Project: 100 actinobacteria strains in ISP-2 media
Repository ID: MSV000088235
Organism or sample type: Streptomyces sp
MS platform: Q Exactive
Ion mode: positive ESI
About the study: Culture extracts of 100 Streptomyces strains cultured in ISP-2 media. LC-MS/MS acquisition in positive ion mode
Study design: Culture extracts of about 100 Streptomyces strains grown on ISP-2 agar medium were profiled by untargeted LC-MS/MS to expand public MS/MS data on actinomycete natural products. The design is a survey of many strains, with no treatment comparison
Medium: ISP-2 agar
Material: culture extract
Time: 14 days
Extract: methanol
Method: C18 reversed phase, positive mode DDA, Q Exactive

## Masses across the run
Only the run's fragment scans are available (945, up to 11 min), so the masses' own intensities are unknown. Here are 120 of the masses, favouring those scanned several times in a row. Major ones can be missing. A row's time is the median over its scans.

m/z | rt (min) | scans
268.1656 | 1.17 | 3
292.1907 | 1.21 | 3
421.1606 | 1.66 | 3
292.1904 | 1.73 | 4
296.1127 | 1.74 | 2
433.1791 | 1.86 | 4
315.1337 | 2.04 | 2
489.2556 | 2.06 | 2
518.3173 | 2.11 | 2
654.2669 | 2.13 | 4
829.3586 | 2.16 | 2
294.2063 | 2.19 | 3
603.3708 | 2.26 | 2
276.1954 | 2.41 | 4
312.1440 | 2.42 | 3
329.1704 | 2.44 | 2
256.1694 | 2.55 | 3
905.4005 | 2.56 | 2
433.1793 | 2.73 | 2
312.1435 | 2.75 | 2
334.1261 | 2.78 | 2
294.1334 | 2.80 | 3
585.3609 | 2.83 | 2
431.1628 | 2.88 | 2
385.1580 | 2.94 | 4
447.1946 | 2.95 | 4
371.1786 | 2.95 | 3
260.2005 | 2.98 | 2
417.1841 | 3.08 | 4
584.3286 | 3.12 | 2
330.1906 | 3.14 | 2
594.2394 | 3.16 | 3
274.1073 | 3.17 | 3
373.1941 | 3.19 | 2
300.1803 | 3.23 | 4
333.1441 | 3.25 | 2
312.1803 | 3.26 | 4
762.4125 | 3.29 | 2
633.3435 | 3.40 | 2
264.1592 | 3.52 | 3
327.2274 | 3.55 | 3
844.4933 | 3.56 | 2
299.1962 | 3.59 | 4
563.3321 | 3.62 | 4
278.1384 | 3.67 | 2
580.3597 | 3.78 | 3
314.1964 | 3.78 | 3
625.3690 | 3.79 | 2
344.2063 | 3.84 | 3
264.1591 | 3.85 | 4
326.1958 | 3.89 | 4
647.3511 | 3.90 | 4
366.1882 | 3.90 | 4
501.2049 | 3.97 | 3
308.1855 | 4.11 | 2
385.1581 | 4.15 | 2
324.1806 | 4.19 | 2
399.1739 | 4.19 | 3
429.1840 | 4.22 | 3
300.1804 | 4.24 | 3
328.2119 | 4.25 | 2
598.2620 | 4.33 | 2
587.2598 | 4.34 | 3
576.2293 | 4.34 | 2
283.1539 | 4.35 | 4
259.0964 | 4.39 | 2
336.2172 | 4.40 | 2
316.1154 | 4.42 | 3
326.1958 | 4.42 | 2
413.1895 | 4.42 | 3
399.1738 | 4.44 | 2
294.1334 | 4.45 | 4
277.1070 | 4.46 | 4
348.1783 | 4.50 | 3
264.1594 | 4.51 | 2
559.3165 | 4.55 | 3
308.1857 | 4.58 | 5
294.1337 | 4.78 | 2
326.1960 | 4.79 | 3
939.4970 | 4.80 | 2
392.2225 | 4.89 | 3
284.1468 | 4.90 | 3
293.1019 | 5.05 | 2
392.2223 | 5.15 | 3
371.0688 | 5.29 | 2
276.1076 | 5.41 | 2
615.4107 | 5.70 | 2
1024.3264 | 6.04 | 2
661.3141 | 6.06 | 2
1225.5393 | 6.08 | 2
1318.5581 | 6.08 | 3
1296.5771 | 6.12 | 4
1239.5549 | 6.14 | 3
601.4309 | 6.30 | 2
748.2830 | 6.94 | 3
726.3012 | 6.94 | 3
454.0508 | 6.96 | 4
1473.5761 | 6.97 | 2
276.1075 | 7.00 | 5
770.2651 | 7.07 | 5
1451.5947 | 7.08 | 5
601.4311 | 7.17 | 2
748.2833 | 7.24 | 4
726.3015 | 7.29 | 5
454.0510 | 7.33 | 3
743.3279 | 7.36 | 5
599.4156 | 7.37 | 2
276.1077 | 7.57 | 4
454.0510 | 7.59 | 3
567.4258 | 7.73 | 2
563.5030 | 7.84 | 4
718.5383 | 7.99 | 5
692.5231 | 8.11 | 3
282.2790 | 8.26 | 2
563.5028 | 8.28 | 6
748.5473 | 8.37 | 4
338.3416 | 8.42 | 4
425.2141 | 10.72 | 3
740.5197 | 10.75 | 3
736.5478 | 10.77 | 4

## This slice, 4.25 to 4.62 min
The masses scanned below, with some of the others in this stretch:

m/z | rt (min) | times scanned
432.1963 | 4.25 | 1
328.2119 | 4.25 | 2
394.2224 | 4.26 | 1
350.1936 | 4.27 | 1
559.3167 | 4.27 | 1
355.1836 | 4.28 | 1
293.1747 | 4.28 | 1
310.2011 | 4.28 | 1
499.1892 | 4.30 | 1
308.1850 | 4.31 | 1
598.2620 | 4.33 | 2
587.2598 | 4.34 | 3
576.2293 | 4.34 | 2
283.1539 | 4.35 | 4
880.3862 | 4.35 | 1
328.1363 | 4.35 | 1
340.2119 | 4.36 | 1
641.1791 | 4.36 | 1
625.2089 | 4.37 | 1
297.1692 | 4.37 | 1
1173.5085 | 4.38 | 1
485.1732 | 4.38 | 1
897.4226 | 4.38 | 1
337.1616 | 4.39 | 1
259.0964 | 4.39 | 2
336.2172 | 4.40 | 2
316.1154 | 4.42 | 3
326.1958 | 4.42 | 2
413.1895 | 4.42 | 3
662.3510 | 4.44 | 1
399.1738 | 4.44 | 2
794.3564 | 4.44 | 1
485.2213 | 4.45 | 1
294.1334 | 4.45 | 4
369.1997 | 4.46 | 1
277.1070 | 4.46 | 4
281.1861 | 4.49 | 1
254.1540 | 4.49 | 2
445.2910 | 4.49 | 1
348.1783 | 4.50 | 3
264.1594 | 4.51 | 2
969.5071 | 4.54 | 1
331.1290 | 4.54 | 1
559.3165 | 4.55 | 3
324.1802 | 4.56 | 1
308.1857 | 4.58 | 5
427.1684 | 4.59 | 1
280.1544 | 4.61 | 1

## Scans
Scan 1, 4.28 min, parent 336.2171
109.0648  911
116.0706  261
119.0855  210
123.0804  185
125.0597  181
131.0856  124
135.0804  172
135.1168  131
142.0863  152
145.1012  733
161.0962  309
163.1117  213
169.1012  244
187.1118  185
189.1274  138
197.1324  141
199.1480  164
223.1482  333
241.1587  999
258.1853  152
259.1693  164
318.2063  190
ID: Ion C19H30NO4+, likely [M+H]+ of C19H29NO4; structure open.
Peak formulas, by exact mass:
m/z 109.0648 C7H9O+
m/z 116.0706 C5H10NO2+
m/z 119.0855 C9H11+
m/z 123.0804 C8H11O+
m/z 125.0597 C7H9O2+
m/z 131.0856 C10H11+
m/z 135.0804 C9H11O+
m/z 135.1168 C10H15+
m/z 142.0863 C7H12NO2+
m/z 145.1012 C11H13+
m/z 161.0962 C11H13O+
m/z 163.1117 C11H15O+
m/z 169.1012 C13H13+
m/z 187.1118 C13H15O+
m/z 189.1274 C13H17O+
m/z 199.1480 C15H19+
m/z 223.1482 C17H19+
m/z 241.1587 C17H21O+
m/z 258.1853 C17H24NO+
m/z 259.1693 C17H23O2+
m/z 318.2063 C19H28NO3+

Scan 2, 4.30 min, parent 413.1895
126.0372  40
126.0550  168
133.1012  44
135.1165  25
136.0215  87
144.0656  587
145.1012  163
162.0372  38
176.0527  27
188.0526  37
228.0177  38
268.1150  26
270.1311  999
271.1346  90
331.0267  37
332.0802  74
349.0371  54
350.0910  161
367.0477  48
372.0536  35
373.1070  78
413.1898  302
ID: Candidate ion formulas, none certain: C23H29N2O3S+ 0.28. Fragments with one fitting formula: 145.1012 C11H13+, 144.0656 C6H10NO3+, 126.0550 C6H8NO2+.

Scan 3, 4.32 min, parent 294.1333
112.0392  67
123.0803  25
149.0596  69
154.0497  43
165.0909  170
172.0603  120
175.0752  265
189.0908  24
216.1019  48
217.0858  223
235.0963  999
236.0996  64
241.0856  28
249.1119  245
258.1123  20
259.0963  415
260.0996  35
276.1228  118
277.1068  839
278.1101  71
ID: The ion is C15H20NO5+.
Peak formulas, by exact mass:
m/z 112.0392 C5H6NO2+
m/z 149.0596 C9H9O2+
m/z 154.0497 C7H8NO3+
m/z 165.0909 C10H13O2+
m/z 172.0603 C7H10NO4+
m/z 175.0752 C11H11O2+
m/z 216.1019 C13H14NO2+
m/z 217.0858 C13H13O3+
m/z 235.0963 C13H15O4+
m/z 249.1119 C14H17O4+
m/z 259.0963 C15H15O4+
m/z 276.1228 C15H18NO4+
m/z 277.1068 C15H17O5+

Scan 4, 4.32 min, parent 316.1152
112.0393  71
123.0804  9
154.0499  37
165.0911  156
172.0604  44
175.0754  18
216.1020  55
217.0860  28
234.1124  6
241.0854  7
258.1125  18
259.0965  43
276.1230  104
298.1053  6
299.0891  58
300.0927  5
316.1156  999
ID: Ion formula probably C15H19NNaO5+.
Chance of each structure for C15H19NO5 [M+Na]+:
COc1ccc(CCN2CC(C(=O)O)CC2=O)cc1OC, p=0.17
something else, p=0.83
Peak formulas, by exact mass:
m/z 112.0393 C5H6NO2+
m/z 123.0804 C8H11O+
m/z 154.0499 C7H8NO3+
m/z 165.0911 C10H13O2+
m/z 172.0604 C7H10NO4+
m/z 175.0754 C11H11O2+
m/z 216.1020 C13H14NO2+
m/z 217.0860 C13H13O3+
m/z 241.0854 C15H13O3+
m/z 258.1125 C15H16NO3+
m/z 259.0965 C15H15O4+
m/z 276.1230 C15H18NO4+
m/z 299.0891 C15H16NaO5+
m/z 316.1156 precursor

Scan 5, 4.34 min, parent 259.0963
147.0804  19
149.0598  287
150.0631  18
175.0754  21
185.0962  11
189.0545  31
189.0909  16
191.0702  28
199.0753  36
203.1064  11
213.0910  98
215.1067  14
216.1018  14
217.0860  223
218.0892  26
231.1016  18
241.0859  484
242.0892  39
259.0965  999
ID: The ion is C15H15O4+. Possibly formed in the source.
Peak formulas, by exact mass:
m/z 149.0598 C9H9O2+
m/z 175.0754 C11H11O2+
m/z 189.0545 C11H9O3+
m/z 191.0702 C11H11O3+
m/z 199.0753 C13H11O2+
m/z 213.0910 C14H13O2+
m/z 217.0860 C13H13O3+
m/z 241.0859 C15H13O3+
m/z 259.0965 precursor

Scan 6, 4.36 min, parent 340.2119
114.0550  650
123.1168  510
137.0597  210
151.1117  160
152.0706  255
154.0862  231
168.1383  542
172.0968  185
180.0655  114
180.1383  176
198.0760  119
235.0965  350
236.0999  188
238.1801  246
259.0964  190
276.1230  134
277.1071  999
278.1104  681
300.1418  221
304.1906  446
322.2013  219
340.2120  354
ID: The ion is C18H30NO5+.
Peak formulas, by exact mass:
m/z 114.0550 C5H8NO2+
m/z 123.1168 C9H15+
m/z 137.0597 C8H9O2+
m/z 151.1117 C10H15O+
m/z 152.0706 C8H10NO2+
m/z 154.0862 C8H12NO2+
m/z 168.1383 C10H18NO+
m/z 172.0968 C8H14NO3+
m/z 180.0655 C9H10NO3+
m/z 180.1383 C11H18NO+
m/z 198.0760 C9H12NO4+
m/z 238.1801 C14H24NO2+
m/z 304.1906 C18H26NO3+
m/z 322.2013 C18H28NO4+
m/z 340.2120 precursor

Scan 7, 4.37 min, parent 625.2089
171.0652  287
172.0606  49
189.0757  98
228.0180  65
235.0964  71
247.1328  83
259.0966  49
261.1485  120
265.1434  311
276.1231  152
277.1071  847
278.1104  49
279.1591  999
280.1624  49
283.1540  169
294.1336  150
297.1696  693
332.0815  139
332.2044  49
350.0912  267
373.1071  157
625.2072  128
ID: Unassigned.

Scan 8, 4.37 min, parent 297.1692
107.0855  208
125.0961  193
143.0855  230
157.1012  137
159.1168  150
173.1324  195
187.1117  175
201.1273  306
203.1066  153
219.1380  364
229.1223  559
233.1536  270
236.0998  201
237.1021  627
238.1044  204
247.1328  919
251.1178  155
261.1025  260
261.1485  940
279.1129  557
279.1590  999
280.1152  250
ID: The ion is C16H25O5+.
Peak formulas, by exact mass:
m/z 107.0855 C8H11+
m/z 125.0961 C8H13O+
m/z 143.0855 C11H11+
m/z 157.1012 C12H13+
m/z 159.1168 C12H15+
m/z 173.1324 C13H17+
m/z 187.1117 C13H15O+
m/z 201.1273 C14H17O+
m/z 203.1066 C13H15O2+
m/z 219.1380 C14H19O2+
m/z 229.1223 C15H17O2+
m/z 233.1536 C15H21O2+
m/z 247.1328 C15H19O3+
m/z 261.1485 C16H21O3+
m/z 279.1590 C16H23O4+

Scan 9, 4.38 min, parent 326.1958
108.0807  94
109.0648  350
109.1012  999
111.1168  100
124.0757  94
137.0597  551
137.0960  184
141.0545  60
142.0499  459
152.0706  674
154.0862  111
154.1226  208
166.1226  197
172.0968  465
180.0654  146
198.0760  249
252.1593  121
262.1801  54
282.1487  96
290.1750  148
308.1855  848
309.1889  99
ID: The ion is C17H28NO5+.
Peak formulas, by exact mass:
m/z 108.0807 C7H10N+
m/z 109.0648 C7H9O+
m/z 109.1012 C8H13+
m/z 111.1168 C8H15+
m/z 124.0757 C7H10NO+
m/z 137.0597 C8H9O2+
m/z 137.0960 C9H13O+
m/z 141.0545 C7H9O3+
m/z 142.0499 C6H8NO3+
m/z 152.0706 C8H10NO2+
m/z 154.0862 C8H12NO2+
m/z 154.1226 C9H16NO+
m/z 166.1226 C10H16NO+
m/z 172.0968 C8H14NO3+
m/z 180.0654 C9H10NO3+
m/z 198.0760 C9H12NO4+
m/z 252.1593 C14H22NO3+
m/z 262.1801 C16H24NO2+
m/z 290.1750 C17H24NO3+
m/z 308.1855 C17H26NO4+

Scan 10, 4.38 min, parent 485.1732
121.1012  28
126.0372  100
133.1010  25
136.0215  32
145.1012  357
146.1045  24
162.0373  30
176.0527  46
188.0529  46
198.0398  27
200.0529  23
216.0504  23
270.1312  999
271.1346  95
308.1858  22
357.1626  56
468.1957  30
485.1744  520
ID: Candidate ion formulas, none certain: C25H29N2O6S+ 0.10. Fragments with one fitting formula: 145.1012 C11H13+.

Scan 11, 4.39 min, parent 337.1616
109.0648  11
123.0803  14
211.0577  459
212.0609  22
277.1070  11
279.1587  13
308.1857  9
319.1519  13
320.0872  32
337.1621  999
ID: Unknown.

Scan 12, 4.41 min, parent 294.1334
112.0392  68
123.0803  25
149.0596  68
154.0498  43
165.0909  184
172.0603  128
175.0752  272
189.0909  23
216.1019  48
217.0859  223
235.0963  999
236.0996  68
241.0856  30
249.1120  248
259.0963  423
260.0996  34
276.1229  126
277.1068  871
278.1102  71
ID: The ion is C15H20NO5+.
Peak formulas, by exact mass:
m/z 112.0392 C5H6NO2+
m/z 149.0596 C9H9O2+
m/z 154.0498 C7H8NO3+
m/z 165.0909 C10H13O2+
m/z 172.0603 C7H10NO4+
m/z 175.0752 C11H11O2+
m/z 216.1019 C13H14NO2+
m/z 217.0859 C13H13O3+
m/z 235.0963 C13H15O4+
m/z 249.1120 C14H17O4+
m/z 259.0963 C15H15O4+
m/z 276.1229 C15H18NO4+
m/z 277.1068 C15H17O5+

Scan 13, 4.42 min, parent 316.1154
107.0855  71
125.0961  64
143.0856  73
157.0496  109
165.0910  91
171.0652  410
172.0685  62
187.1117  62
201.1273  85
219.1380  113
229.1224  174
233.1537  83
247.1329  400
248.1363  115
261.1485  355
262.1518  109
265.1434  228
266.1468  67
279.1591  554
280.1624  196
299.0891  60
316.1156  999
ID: Ion formula probably C15H19NNaO5+. A better scan would help confirm this.
Chance of each structure for C15H19NO5 [M+Na]+:
COc1ccc(CCN2CC(C(=O)O)CC2=O)cc1OC, p=0.11
something else, p=0.89
Peak formulas, by exact mass:
m/z 107.0855 C8H11+
m/z 125.0961 C8H13O+
m/z 143.0856 C11H11+
m/z 157.0496 C7H9O4+
m/z 165.0910 C10H13O2+
m/z 171.0652 C8H11O4+
m/z 187.1117 C13H15O+
m/z 201.1273 C14H17O+
m/z 219.1380 C14H19O2+
m/z 229.1224 C15H17O2+
m/z 247.1329 C15H19O3+
m/z 299.0891 C15H16NaO5+
m/z 316.1156 precursor

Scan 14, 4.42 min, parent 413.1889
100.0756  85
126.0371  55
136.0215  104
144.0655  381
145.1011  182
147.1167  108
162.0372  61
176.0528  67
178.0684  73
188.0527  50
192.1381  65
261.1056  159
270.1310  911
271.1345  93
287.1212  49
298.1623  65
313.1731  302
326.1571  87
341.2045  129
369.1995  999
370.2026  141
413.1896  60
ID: Candidate ion formulas, none certain: C23H29N2O3S+ 0.35. Neutral losses: CO2 to 369.1995. Fragments with one fitting formula: 147.1167 C11H15+, 145.1011 C11H13+, 144.0655 C6H10NO3+.

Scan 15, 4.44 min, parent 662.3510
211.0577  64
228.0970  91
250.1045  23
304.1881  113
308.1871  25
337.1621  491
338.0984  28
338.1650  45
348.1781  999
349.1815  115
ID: Ion formula probably C31H48N7O9+. Another ion of the same compound would help confirm this.
Peak formulas, by exact mass:
m/z 211.0577 C6H7N6O3+
m/z 228.0970 C9H14N3O4+

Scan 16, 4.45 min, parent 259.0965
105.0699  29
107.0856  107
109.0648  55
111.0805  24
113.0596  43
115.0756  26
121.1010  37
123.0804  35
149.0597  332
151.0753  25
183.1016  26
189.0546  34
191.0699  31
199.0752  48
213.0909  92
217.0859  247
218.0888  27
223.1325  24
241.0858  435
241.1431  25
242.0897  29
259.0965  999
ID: The ion is C15H15O4+. Possibly formed in the source.
Peak formulas, by exact mass:
m/z 105.0699 C8H9+
m/z 107.0856 C8H11+
m/z 109.0648 C7H9O+
m/z 111.0805 C7H11O+
m/z 113.0596 C6H9O2+
m/z 123.0804 C8H11O+
m/z 149.0597 C9H9O2+
m/z 151.0753 C9H11O2+
m/z 189.0546 C11H9O3+
m/z 191.0699 C11H11O3+
m/z 199.0752 C13H11O2+
m/z 213.0909 C14H13O2+
m/z 217.0859 C13H13O3+
m/z 241.0858 C15H13O3+
m/z 259.0965 precursor

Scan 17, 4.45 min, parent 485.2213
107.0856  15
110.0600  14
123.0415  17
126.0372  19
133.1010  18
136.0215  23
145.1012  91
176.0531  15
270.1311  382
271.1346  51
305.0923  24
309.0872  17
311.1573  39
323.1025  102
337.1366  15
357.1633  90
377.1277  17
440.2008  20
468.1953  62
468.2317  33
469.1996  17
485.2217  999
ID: Candidate ion formulas, none certain: C25H33N4O4S+ 0.61. Under C25H33N4O4S+: fragments: 468.1953 C25H30N3O4S+, 440.2008 C24H30N3O3S+, 377.1277 C17H21N4O4S+, 357.1633 C20H25N2O2S+, 323.1025 C18H15N2O4+, 311.1573 C19H23N2S+, 309.0872 C17H13N2O4+, 305.0923 C18H13N2O3+, 270.1311 C17H20NS+, 145.1012 C11H13+, 136.0215 C7H6NS+, 133.1010 C10H13+, 126.0372 C6H8NS+. Neutral losses: NH3 to 468.1953.

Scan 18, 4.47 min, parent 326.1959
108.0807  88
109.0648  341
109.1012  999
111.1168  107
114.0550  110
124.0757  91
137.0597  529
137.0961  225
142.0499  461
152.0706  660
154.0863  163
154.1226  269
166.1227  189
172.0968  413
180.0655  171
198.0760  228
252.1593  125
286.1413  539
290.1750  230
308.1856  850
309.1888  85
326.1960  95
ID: The ion is C17H28NO5+.
Peak formulas, by exact mass:
m/z 108.0807 C7H10N+
m/z 109.0648 C7H9O+
m/z 109.1012 C8H13+
m/z 111.1168 C8H15+
m/z 114.0550 C5H8NO2+
m/z 124.0757 C7H10NO+
m/z 137.0597 C8H9O2+
m/z 137.0961 C9H13O+
m/z 142.0499 C6H8NO3+
m/z 152.0706 C8H10NO2+
m/z 154.0863 C8H12NO2+
m/z 154.1226 C9H16NO+
m/z 166.1227 C10H16NO+
m/z 172.0968 C8H14NO3+
m/z 180.0655 C9H10NO3+
m/z 198.0760 C9H12NO4+
m/z 252.1593 C14H22NO3+
m/z 290.1750 C17H24NO3+
m/z 308.1856 C17H26NO4+
m/z 326.1960 precursor

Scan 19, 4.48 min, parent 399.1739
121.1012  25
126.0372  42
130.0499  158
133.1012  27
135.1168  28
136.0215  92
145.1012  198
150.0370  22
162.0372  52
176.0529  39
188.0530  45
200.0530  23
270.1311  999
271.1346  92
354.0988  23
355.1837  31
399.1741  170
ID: Candidate ion formulas, none certain: C22H27N2O3S+ 0.54. If right, neutral C22H26N2O3S, [M+H]+. Under C22H27N2O3S+: peaks explained: 270.1311 C17H20NS+, 188.0530 C11H10NS+, 162.0372 C9H8NS+, 145.1012 C11H13+, 136.0215 C7H6NS+, 130.0499 C5H8NO3+, 126.0372 C6H8NS+. Neutral losses: C5H7NO3 to 270.1311.

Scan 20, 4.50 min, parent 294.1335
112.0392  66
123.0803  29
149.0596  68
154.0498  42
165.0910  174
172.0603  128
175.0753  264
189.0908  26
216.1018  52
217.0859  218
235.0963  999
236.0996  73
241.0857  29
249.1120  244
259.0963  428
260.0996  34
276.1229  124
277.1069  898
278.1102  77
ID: The ion is C15H20NO5+.
Peak formulas, by exact mass:
m/z 112.0392 C5H6NO2+
m/z 149.0596 C9H9O2+
m/z 154.0498 C7H8NO3+
m/z 165.0910 C10H13O2+
m/z 172.0603 C7H10NO4+
m/z 175.0753 C11H11O2+
m/z 216.1018 C13H14NO2+
m/z 217.0859 C13H13O3+
m/z 235.0963 C13H15O4+
m/z 249.1120 C14H17O4+
m/z 259.0963 C15H15O4+
m/z 276.1229 C15H18NO4+
m/z 277.1069 C15H17O5+

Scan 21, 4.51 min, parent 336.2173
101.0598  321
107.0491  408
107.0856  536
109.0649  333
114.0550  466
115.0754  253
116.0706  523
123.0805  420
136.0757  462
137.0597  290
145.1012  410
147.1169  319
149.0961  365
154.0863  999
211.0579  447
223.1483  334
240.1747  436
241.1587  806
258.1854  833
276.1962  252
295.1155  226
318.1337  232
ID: Ion C19H30NO4+, likely [M+H]+ of C19H29NO4; structure open.
Peak formulas, by exact mass:
m/z 101.0598 C5H9O2+
m/z 107.0491 C7H7O+
m/z 107.0856 C8H11+
m/z 109.0649 C7H9O+
m/z 114.0550 C5H8NO2+
m/z 115.0754 C6H11O2+
m/z 116.0706 C5H10NO2+
m/z 123.0805 C8H11O+
m/z 136.0757 C8H10NO+
m/z 137.0597 C8H9O2+
m/z 145.1012 C11H13+
m/z 147.1169 C11H15+
m/z 149.0961 C10H13O+
m/z 154.0863 C8H12NO2+
m/z 223.1483 C17H19+
m/z 240.1747 C17H22N+
m/z 241.1587 C17H21O+
m/z 258.1854 C17H24NO+
m/z 276.1962 C17H26NO2+

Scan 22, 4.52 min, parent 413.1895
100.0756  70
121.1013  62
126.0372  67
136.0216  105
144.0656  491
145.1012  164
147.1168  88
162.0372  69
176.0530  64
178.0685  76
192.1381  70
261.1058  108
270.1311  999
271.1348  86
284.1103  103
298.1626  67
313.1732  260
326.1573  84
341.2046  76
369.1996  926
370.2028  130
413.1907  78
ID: Candidate ion formulas, none certain: C23H29N2O3S+ 0.39. Neutral losses: CO2 to 369.1996. Fragments with one fitting formula: 147.1168 C11H15+, 145.1012 C11H13+, 144.0656 C6H10NO3+, 121.1013 C9H13+.

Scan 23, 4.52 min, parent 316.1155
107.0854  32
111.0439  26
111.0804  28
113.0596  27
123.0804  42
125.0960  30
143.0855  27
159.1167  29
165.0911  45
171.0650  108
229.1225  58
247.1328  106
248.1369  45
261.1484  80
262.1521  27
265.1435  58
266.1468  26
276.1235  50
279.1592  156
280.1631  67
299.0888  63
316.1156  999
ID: Ion C15H19NNaO5+, likely [M+Na]+ of C15H19NO5; structure open. Another ion of the same compound would help confirm this.
Peak formulas, by exact mass:
m/z 107.0854 C8H11+
m/z 111.0439 C6H7O2+
m/z 111.0804 C7H11O+
m/z 113.0596 C6H9O2+
m/z 123.0804 C8H11O+
m/z 125.0960 C8H13O+
m/z 143.0855 C11H11+
m/z 159.1167 C12H15+
m/z 165.0911 C10H13O2+
m/z 171.0650 C8H11O4+
m/z 229.1225 C15H17O2+
m/z 247.1328 C15H19O3+
m/z 276.1235 C15H18NO4+
m/z 299.0888 C15H16NaO5+
m/z 316.1156 precursor

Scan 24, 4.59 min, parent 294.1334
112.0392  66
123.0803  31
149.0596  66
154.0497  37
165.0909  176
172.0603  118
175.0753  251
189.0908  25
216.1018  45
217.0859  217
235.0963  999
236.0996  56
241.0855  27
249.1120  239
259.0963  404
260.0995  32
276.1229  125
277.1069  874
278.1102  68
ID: Elutes with scan 23, and the two masses fit one molecule, C15H19NO5, as [M+Na]+ there and [M+H]+ here. That would make the ion C15H20NO5+.
Peak formulas, by exact mass:
m/z 112.0392 C5H6NO2+
m/z 149.0596 C9H9O2+
m/z 165.0909 C10H13O2+
m/z 172.0603 C7H10NO4+
m/z 175.0753 C11H11O2+
m/z 216.1018 C13H14NO2+
m/z 217.0859 C13H13O3+
m/z 235.0963 C13H15O4+
m/z 249.1120 C14H17O4+
m/z 259.0963 C15H15O4+
m/z 276.1229 C15H18NO4+
m/z 277.1069 C15H17O5+

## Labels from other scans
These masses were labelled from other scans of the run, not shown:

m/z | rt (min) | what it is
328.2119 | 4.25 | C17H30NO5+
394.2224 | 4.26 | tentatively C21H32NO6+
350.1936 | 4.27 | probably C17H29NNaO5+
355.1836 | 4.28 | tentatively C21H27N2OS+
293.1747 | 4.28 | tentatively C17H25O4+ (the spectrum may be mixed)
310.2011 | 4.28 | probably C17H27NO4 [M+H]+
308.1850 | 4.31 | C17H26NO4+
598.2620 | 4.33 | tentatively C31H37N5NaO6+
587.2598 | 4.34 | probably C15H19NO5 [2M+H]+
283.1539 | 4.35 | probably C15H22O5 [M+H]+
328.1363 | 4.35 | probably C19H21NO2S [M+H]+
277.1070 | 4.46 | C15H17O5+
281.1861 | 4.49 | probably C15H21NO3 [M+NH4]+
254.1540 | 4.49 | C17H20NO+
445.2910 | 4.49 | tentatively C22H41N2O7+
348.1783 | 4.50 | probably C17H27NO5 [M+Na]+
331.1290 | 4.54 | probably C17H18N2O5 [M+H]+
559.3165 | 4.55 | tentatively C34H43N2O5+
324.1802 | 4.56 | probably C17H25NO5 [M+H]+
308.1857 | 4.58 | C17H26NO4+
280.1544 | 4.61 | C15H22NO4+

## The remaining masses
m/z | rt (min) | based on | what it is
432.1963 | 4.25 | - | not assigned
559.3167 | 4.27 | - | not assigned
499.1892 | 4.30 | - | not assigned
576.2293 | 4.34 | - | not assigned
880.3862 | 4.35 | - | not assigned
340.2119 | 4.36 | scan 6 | C18H30NO5+
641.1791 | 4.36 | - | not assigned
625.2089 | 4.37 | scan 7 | not assigned
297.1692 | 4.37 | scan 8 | C16H25O5+
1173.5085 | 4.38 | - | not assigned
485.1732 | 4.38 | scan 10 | not assigned
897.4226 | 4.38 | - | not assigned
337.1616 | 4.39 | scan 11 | not assigned
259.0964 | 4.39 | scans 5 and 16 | C15H15O4+
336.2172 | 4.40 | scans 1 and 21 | probably C19H29NO4 [M+H]+
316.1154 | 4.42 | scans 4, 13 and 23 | probably C15H19NO5 [M+Na]+
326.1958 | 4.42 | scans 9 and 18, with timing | probably [M+H]+ of the molecule that gives 348.1783 (C17H27NO5)
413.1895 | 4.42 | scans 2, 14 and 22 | not assigned
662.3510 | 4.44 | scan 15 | tentatively C31H48N7O9+
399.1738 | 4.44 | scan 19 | not assigned
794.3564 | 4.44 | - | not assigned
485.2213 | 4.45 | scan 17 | not assigned
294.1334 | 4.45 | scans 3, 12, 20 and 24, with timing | probably [M+H]+ of the molecule that gives 316.1154 (C15H19NO5)
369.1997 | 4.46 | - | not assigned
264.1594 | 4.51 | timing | probably [M+H]+ of the molecule that gives 281.1861 (C15H21NO3)
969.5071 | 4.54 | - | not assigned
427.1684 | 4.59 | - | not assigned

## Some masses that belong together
- At 4.42 min, 2 masses probably come from one molecule, C15H19NO5: 316.1154 [M+Na]+ and 294.1334 [M+H]+.
- At 4.49 min, 2 masses probably come from one molecule, C15H21NO3: 281.1861 [M+NH4]+ and 264.1594 [M+H]+.
- At 4.50 min, 2 masses probably come from one molecule, C17H27NO5: 348.1783 [M+Na]+ and 326.1958 [M+H]+.